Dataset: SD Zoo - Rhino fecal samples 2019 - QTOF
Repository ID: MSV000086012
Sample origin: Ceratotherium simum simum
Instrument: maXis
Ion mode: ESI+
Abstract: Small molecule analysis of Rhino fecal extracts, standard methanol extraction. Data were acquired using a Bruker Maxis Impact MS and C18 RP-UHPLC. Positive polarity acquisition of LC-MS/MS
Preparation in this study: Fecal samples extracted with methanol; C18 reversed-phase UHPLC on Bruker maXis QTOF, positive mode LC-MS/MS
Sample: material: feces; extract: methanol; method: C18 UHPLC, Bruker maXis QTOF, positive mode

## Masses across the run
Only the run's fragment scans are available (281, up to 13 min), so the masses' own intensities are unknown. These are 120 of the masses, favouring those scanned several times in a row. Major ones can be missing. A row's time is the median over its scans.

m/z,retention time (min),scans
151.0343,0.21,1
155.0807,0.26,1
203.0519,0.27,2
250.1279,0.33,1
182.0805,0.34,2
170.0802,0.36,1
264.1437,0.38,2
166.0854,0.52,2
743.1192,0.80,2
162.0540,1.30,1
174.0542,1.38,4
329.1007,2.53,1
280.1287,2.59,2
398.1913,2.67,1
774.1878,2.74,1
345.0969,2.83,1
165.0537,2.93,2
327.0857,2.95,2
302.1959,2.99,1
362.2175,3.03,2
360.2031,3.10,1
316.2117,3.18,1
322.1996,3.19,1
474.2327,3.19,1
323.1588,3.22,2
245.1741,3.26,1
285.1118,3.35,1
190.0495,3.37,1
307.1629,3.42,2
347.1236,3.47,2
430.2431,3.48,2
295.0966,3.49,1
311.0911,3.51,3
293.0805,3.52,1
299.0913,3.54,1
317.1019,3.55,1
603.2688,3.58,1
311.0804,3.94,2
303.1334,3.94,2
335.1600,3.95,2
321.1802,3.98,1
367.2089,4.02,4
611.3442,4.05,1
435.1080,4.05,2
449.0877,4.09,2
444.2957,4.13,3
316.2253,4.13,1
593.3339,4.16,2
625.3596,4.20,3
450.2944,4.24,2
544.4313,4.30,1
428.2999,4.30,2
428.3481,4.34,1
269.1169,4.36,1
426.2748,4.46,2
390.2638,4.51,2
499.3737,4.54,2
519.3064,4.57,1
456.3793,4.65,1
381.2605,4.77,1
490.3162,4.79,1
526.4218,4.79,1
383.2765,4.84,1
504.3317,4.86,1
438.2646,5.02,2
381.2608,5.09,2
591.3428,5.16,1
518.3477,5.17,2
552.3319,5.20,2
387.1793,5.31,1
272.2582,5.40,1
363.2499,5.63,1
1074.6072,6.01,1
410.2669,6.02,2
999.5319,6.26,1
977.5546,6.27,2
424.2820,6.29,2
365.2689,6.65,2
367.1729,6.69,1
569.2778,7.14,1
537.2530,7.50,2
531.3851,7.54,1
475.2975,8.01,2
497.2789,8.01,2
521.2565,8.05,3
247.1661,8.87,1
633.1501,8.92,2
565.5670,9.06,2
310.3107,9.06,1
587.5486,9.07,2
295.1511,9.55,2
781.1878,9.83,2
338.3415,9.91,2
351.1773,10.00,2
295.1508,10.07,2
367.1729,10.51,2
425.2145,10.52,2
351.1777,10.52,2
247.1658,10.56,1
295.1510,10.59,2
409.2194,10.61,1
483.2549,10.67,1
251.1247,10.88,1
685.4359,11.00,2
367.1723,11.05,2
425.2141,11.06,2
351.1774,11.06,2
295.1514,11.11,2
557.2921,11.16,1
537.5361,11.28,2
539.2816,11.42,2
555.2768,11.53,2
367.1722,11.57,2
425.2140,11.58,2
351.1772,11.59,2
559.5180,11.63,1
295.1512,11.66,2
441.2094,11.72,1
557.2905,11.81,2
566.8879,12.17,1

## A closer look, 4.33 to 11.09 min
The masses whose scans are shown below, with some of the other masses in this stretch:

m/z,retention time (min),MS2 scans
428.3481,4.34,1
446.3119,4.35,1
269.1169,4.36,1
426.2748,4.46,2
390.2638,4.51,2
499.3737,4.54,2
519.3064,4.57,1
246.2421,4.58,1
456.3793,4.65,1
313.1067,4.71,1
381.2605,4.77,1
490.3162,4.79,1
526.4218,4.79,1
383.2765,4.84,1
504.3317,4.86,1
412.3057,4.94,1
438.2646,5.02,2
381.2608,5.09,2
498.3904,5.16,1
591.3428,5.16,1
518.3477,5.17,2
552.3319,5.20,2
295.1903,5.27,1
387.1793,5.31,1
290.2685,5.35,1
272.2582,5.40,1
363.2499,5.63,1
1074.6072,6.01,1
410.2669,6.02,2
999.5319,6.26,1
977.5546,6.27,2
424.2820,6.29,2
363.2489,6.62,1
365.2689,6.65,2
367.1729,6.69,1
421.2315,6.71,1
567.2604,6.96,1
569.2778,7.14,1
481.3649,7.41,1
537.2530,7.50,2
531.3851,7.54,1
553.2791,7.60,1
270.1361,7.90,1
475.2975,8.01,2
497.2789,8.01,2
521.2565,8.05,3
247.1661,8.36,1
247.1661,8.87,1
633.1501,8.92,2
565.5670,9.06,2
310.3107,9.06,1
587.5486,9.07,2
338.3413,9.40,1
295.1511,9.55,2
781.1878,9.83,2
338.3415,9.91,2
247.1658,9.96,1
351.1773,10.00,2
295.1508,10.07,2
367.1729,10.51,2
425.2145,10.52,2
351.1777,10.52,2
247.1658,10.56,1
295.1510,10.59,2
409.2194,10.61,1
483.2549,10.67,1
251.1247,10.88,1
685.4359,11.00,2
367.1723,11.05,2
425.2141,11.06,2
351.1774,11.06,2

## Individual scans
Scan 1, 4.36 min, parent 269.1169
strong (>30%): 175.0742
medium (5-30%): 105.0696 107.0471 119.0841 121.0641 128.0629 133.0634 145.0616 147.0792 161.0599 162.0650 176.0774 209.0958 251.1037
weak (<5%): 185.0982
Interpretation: The ion is C17H17O3+.
Peak formulas, by exact mass: 105.0696 C8H9+; 107.0471 C7H7O+; 119.0841 C9H11+; 121.0641 C8H9O+; 133.0634 C9H9O+; 147.0792 C10H11O+; 175.0742 C11H11O2+ (C6H6O lost); 209.0958 C15H13O+ (C2H4O2 lost); 251.1037 C17H15O2+ (H2O lost)

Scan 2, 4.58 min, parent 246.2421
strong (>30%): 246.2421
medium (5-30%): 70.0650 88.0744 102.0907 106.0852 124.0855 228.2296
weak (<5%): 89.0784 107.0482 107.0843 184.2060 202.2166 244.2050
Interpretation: The ion is C14H32NO2+.
Peak formulas, by exact mass: 107.0843 C8H11+; 228.2296 C14H30NO+ (H2O lost); 246.2421 C14H32NO2+ precursor

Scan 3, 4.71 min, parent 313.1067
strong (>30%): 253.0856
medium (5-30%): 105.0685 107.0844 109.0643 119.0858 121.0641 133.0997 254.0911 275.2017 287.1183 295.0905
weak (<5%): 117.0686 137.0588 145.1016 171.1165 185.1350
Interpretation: Likely formula C18H16O5 ([M+H]+, ion C18H17O5+).
Peak formulas, by exact mass: 105.0685 C8H9+; 107.0844 C8H11+; 109.0643 C7H9O+; 117.0686 C9H9+; 119.0858 C9H11+; 121.0641 C8H9O+; 133.0997 C10H13+; 137.0588 C8H9O2+; 253.0856 C16H13O3+ (C2H4O2 lost)

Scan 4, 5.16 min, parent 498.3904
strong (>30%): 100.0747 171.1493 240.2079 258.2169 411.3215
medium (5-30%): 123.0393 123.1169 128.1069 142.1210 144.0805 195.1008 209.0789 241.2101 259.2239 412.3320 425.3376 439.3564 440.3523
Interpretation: Ion formula probably C27H52N3O5+.
Peak formulas, by exact mass: 100.0747 C5H10NO+; 123.0393 C2H7N2O4+; 123.1169 C9H15+; 128.1069 C7H14NO+; 142.1210 C8H16NO+; 144.0805 C10H10N+; 195.1008 C11H15O3+; 209.0789 C11H13O4+; 259.2239 C15H31O3+; 412.3320 C26H42N3O+

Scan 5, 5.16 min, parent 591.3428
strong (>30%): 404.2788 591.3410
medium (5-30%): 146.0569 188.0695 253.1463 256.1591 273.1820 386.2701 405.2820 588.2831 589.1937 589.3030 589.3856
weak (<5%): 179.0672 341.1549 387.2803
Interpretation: Likely formula C35H46N2O6 ([M+H]+, ion C35H47N2O6+).
Peak formulas, by exact mass: 188.0695 C11H10NO2+; 273.1820 C18H25O2+; 386.2701 C27H34N2+•; 387.2803 C20H39N2O5+; 591.3410 C35H47N2O6+ precursor

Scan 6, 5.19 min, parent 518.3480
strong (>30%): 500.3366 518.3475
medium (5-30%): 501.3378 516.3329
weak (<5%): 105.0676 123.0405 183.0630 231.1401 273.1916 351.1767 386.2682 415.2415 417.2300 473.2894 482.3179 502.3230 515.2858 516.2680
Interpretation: Ion formula probably C30H48NO6+. A better scan would help confirm this.
Peak formulas, by exact mass: 183.0630 C9H11O4+; 351.1767 C19H27O6+; 386.2682 C24H36NO3+; 415.2415 C25H35O5+; 473.2894 C28H41O6+ (C2H7N lost); 500.3366 C30H46NO5+ (H2O lost); 518.3475 C30H48NO6+ precursor

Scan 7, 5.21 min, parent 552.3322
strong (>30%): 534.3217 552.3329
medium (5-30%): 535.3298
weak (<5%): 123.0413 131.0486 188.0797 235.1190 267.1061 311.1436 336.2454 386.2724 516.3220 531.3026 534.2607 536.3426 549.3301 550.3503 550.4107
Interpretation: Neutral losses: H2O to 534.3217.

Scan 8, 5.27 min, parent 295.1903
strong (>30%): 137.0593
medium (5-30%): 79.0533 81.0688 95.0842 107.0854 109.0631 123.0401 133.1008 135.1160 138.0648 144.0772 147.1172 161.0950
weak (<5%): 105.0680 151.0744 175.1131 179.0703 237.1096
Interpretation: Likely formula C17H26O4 ([M+H]+, ion C17H27O4+). A better scan would help confirm this.
Peak formulas, by exact mass: 79.0533 C6H7+; 81.0688 C6H9+; 95.0842 C7H11+; 105.0680 C8H9+; 107.0854 C8H11+; 109.0631 C7H9O+; 133.1008 C10H13+; 135.1160 C10H15+; 137.0593 C8H9O2+; 151.0744 C9H11O2+; 161.0950 C11H13O+; 179.0703 C10H11O3+; 237.1096 C13H17O4+ (C4H10 lost)

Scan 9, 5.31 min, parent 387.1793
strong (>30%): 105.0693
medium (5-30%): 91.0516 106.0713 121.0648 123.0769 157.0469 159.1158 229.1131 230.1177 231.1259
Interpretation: Ion formula probably C22H27O6+. A better scan would help confirm this.
Peak formulas, by exact mass: 105.0693 C8H9+; 121.0648 C8H9O+; 159.1158 C12H15+
Possible structures for C22H26O6 [M+H]+ (probability): 0.27 Cc1ccc(C2OC3COC(c4ccc(C)cc4)OC3C(C(O)CO)O2)cc1; 0.04 Cc1cccc(C2OC3COC(c4cccc(C)c4)OC3C(C(O)CO)O2)c1; 0.03 CC(=O)OCCC=CC=CC=CCCc1ccc(OC(C)=O)c(OC(C)=O)c1; 0.66 none of these

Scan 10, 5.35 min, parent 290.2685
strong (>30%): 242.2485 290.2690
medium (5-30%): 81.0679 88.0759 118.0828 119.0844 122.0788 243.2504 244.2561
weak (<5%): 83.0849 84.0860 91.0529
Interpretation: Ion formula probably C16H36NO3+. A better scan would help confirm this.

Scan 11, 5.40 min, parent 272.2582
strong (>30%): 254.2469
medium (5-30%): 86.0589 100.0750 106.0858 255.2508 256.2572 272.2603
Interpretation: Likely formula C16H33NO2 ([M+H]+, ion C16H34NO2+).
Peak formulas, by exact mass: 86.0589 C4H8NO+; 100.0750 C5H10NO+; 106.0858 C4H12NO2+; 254.2469 C16H32NO+ (H2O lost)
Possible structures for C16H33NO2 [M+H]+ (probability): 0.11 CCCCCCCCCCCCN1CCOC(O)C1 (in silico); 0.89 none of these

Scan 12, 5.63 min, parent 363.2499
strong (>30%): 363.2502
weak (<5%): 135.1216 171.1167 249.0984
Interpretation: Ion formula probably C20H36NaO4+. A better scan would help confirm this.

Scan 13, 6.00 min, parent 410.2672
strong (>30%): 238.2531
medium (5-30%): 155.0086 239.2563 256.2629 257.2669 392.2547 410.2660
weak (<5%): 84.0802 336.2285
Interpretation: Ion formula probably C19H41NO6P+. A better scan would help confirm this.

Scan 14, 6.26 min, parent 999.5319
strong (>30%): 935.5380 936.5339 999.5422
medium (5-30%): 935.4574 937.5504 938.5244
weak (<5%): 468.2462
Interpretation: Tentatively Cyclolinopeptide E, CCC(C)C1NC(=O)C(Cc2ccccc2)NC(=O)C(C(C)CC)NC(=O)C2CCCN2C(=O)C(Cc2ccccc2)NC(=O)C(C(C)C)NC(=O)C(C(C)CC)NC(=O)C(CC[S+](C)[O-])NC1=O or a related isomer (C51H76N8O9S, [M+Na]+).
Peak formulas, by exact mass: 937.5504 C50H74N8NaO8+ (CH2OS lost); 938.5244 C50H73N7NaO9+ (CH3NS lost)

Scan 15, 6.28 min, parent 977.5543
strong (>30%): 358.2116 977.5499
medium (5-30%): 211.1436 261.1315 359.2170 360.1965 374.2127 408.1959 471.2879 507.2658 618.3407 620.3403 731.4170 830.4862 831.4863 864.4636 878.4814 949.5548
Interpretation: Appears at about the same time as scan 14, and the two masses fit one molecule, C51H76N8O9S, as [M+Na]+ there and [M+H]+ here. Tentatively Cyclolinopeptide E, CCC(C)C1NC(=O)C(Cc2ccccc2)NC(=O)C(C(C)CC)NC(=O)C2CCCN2C(=O)C(Cc2ccccc2)NC(=O)C(C(C)C)NC(=O)C(C(C)CC)NC(=O)C(CC[S+](C)[O-])NC1=O or a related isomer (C51H76N8O9S, [M+H]+). Class: Carboxylic acids and derivatives.
Peak formulas, by exact mass: 878.4814 C46H68N7O8S+ (C5H9NO lost); 949.5548 C50H77N8O8S+ (CO lost); 977.5499 C51H77N8O9S+ precursor

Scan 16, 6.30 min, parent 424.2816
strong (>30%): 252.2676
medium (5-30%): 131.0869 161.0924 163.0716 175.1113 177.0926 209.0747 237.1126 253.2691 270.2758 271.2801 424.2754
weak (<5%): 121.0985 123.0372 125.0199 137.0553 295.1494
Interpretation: Likely formula C20H42NO6P ([M+H]+, ion C20H43NO6P+). Class: Glycerophospholipids. A better scan would help confirm this.
Peak formulas, by exact mass: 175.1113 C12H15O+; 252.2676 C17H34N+; 270.2758 C17H36NO+; 424.2754 C20H43NO6P+ precursor

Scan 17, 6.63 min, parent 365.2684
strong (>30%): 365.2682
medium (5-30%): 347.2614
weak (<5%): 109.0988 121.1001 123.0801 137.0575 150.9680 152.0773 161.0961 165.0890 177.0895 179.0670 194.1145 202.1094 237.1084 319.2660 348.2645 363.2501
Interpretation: Ion formula probably C22H37O4+. A better scan would help confirm this.

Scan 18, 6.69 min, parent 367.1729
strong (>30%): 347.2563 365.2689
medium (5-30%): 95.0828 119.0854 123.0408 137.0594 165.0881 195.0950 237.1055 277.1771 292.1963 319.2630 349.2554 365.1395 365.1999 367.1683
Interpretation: Ion formula probably C17H28NaO7+. The call may need more than this one scan. Some main peaks are unassigned, so the spectrum may be mixed.

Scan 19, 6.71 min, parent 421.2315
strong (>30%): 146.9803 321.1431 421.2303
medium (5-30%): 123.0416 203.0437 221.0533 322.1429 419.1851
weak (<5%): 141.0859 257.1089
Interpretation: Likely formula C18H39O7P ([M+Na]+, ion C18H39NaO7P+). Class: Organic phosphoric acids and derivatives.
Peak formulas, by exact mass: 146.9803 C2H5NaO4P+; 221.0533 C6H15NaO5P+; 321.1431 C12H27NaO6P+; 421.2303 C18H39NaO7P+ precursor
Possible structures for C18H39O7P [M+Na]+ (probability): 0.17 Tri(butoxyethyl)phosphate, CCCCOCCOP(=O)(OCCOCCCC)OCCOCCCC; 0.83 none of these

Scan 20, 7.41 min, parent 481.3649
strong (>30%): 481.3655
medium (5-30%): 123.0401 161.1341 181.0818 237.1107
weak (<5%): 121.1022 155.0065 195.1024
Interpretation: Ion formula probably C30H50NaO3+. Another ion of the same compound would help confirm this.

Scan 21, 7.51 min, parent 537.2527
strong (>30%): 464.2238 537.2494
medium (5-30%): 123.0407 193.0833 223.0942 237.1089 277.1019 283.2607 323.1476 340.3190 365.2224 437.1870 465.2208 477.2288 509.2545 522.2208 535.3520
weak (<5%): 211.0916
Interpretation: Ion formula probably C32H33N4O4+. A better scan would help confirm this.
Peak formulas, by exact mass: 123.0407 C5H5N3O+•; 193.0833 C11H13O3+; 277.1019 C13H15N3O4+•; 323.1476 C18H19N4O2+; 365.2224 C28H29+; 437.1870 C31H23N3+•; 509.2545 C31H33N4O3+ (CO lost); 522.2208 C31H30N4O4+•; 537.2494 C32H33N4O4+ precursor

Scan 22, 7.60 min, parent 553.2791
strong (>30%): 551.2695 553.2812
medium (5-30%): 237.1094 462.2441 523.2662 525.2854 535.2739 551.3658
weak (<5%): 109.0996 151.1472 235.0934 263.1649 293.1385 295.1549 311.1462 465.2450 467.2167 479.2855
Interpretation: Neutral losses: CH2O to 523.2662. Small ions: 151.1472 C11H19+.

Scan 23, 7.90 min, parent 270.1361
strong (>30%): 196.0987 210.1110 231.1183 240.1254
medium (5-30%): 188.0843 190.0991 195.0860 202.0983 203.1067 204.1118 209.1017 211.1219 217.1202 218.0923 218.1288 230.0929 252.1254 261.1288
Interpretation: Neutral losses: H2O to 252.1254, CH2O to 240.1254.

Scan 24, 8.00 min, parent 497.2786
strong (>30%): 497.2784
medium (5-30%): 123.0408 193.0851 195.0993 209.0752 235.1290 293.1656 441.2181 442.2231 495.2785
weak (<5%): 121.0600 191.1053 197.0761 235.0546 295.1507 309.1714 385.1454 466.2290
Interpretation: Ion formula probably C24H41N4O5S+. A better scan would help confirm this.
Peak formulas, by exact mass: 121.0600 C3H9N2O3+; 123.0408 C5H5N3O+•; 191.1053 C12H15O2+; 193.0851 C11H13O3+; 195.0993 C11H15O3+; 235.0546 C16H11S+; 235.1290 C12H17N3O2+•; 293.1656 C16H25N2OS+; 295.1507 C16H23O5+; 497.2784 C24H41N4O5S+ precursor

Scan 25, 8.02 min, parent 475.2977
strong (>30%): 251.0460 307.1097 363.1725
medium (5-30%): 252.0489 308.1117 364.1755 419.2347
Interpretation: Ion formula probably C28H44O4P+. A better scan would help confirm this.

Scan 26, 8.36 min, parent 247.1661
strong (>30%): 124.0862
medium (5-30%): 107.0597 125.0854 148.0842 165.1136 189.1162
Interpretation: Ion formula probably C12H19N6+.
Peak formulas, by exact mass: 107.0597 C6H7N2+; 124.0862 C6H10N3+

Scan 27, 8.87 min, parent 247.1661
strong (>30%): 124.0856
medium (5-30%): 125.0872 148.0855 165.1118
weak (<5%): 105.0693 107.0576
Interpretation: Ion formula probably C12H19N6+.
Peak formulas, by exact mass: 105.0693 C8H9+; 124.0856 C6H10N3+; 148.0855 C8H10N3+ (C4H9N3 lost); 165.1118 C8H13N4+ (C4H6N2 lost)

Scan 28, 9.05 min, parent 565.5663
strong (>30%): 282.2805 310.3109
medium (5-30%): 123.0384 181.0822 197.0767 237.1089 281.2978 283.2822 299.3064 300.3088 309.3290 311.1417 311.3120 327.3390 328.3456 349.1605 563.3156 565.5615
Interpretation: Ion formula probably C36H73N2O2+. A better scan would help confirm this.

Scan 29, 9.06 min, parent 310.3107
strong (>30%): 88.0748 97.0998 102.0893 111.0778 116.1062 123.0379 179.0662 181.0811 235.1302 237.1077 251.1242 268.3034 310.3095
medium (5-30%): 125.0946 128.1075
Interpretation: The ion is C20H40NO+. A better scan would help confirm this. Some main peaks are unassigned, so the spectrum may be mixed.

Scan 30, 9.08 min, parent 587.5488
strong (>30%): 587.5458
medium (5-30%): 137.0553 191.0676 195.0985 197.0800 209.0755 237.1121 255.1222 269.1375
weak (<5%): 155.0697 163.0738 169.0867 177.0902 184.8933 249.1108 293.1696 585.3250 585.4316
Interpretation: Ion formula probably C36H72N2NaO2+. Another ion of the same compound would help confirm this.

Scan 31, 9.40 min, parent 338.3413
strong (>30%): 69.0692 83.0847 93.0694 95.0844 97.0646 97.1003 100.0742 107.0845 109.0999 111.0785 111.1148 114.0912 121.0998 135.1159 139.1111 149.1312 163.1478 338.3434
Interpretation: Lipid FA 22:1 amide (C22H43NO, [M+H]+), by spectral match. Class: fatty acid amide.
Peak formulas, by exact mass: 69.0692 C5H9+; 83.0847 C6H11+; 93.0694 C7H9+; 95.0844 C7H11+; 97.0646 C6H9O+; 97.1003 C7H13+; 100.0742 C5H10NO+; 107.0845 C8H11+; 109.0999 C8H13+; 111.0785 C7H11O+; 111.1148 C8H15+; 114.0912 C6H12NO+; 121.0998 C9H13+; 135.1159 C10H15+; 139.1111 C9H15O+; 149.1312 C11H17+; 163.1478 C12H19+

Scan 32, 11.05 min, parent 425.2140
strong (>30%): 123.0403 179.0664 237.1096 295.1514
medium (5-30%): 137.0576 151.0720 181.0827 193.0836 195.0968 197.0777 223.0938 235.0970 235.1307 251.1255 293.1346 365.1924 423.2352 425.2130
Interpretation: Likely formula C20H34O8 ([M+Na]+, ion C20H34NaO8+).
Peak formulas, by exact mass: 123.0403 C5H8NaO2+; 137.0576 C8H9O2+; 151.0720 C7H12NaO2+; 179.0664 C8H12NaO3+; 181.0827 C8H14NaO3+; 193.0836 C11H13O3+; 195.0968 C9H16NaO3+; 235.1307 C14H19O3+; 251.1255 C14H19O4+; 293.1346 C14H22NaO5+; 425.2130 C20H34NaO8+ precursor

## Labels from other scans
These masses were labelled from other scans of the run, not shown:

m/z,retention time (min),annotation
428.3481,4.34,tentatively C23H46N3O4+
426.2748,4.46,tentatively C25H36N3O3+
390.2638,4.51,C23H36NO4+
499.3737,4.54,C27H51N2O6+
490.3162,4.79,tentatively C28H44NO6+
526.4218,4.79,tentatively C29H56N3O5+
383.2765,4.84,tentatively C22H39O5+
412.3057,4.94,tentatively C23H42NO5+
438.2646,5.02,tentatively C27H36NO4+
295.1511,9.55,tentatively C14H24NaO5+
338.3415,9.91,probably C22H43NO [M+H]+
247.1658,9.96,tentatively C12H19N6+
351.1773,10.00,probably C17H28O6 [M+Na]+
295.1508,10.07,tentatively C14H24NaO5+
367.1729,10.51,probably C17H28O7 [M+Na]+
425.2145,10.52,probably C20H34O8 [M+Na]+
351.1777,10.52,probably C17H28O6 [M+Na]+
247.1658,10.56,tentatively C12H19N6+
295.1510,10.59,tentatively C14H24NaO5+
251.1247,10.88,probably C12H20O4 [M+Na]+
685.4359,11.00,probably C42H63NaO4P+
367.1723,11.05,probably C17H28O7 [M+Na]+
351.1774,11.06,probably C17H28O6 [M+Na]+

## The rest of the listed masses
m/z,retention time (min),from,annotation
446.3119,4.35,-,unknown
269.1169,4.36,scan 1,C17H17O3+
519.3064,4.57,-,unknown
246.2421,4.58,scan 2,C14H32NO2+
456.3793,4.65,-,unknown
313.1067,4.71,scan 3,probably C18H16O5 [M+H]+
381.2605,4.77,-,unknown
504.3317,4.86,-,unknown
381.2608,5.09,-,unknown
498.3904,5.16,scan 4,tentatively C27H52N3O5+
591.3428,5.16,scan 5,probably C35H46N2O6 [M+H]+
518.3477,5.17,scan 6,tentatively C30H48NO6+
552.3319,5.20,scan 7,unknown
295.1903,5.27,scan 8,probably C17H26O4 [M+H]+
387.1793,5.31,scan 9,tentatively C22H27O6+
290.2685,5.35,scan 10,tentatively C16H36NO3+
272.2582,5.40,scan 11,probably C16H33NO2 [M+H]+
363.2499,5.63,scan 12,tentatively C20H36NaO4+
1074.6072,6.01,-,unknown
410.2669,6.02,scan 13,tentatively C19H41NO6P+
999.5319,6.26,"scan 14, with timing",probably [M+Na]+ of the molecule that gives 977.5546 (tentatively Cyclolinopeptide E or an isomer)
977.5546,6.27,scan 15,"tentatively Cyclolinopeptide E or an isomer, C51H76N8O9S [M+H]+"
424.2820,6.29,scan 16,probably C20H42NO6P [M+H]+
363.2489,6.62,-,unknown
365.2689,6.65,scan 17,tentatively C22H37O4+
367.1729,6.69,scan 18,tentatively C17H28NaO7+ (the spectrum may be mixed)
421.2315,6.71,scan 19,probably C18H39O7P [M+Na]+
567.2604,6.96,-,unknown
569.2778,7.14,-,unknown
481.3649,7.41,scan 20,tentatively C30H50NaO3+
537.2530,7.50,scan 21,tentatively C32H33N4O4+
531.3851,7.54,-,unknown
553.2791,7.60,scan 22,unknown
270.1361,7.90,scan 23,unknown
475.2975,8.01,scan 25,tentatively C28H44O4P+
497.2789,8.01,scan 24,tentatively C24H41N4O5S+
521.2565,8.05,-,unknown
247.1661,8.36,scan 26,tentatively C12H19N6+
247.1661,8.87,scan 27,tentatively C12H19N6+
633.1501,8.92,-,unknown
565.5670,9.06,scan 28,tentatively C36H73N2O2+
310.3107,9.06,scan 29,probably C20H40NO+ (the spectrum may be mixed)
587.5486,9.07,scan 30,tentatively C36H72N2NaO2+
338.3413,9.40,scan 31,"putatively FA 22:1 amide, C22H43NO [M+H]+, usually a lab contaminant"
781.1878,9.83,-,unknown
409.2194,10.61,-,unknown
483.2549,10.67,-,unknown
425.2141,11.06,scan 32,probably C20H34O8 [M+Na]+

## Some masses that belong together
- At 6.27 min, 2 masses probably come from one molecule, tentatively Cyclolinopeptide E or an isomer (C51H76N8O9S): 977.5546 [M+H]+ and 999.5319 [M+Na]+.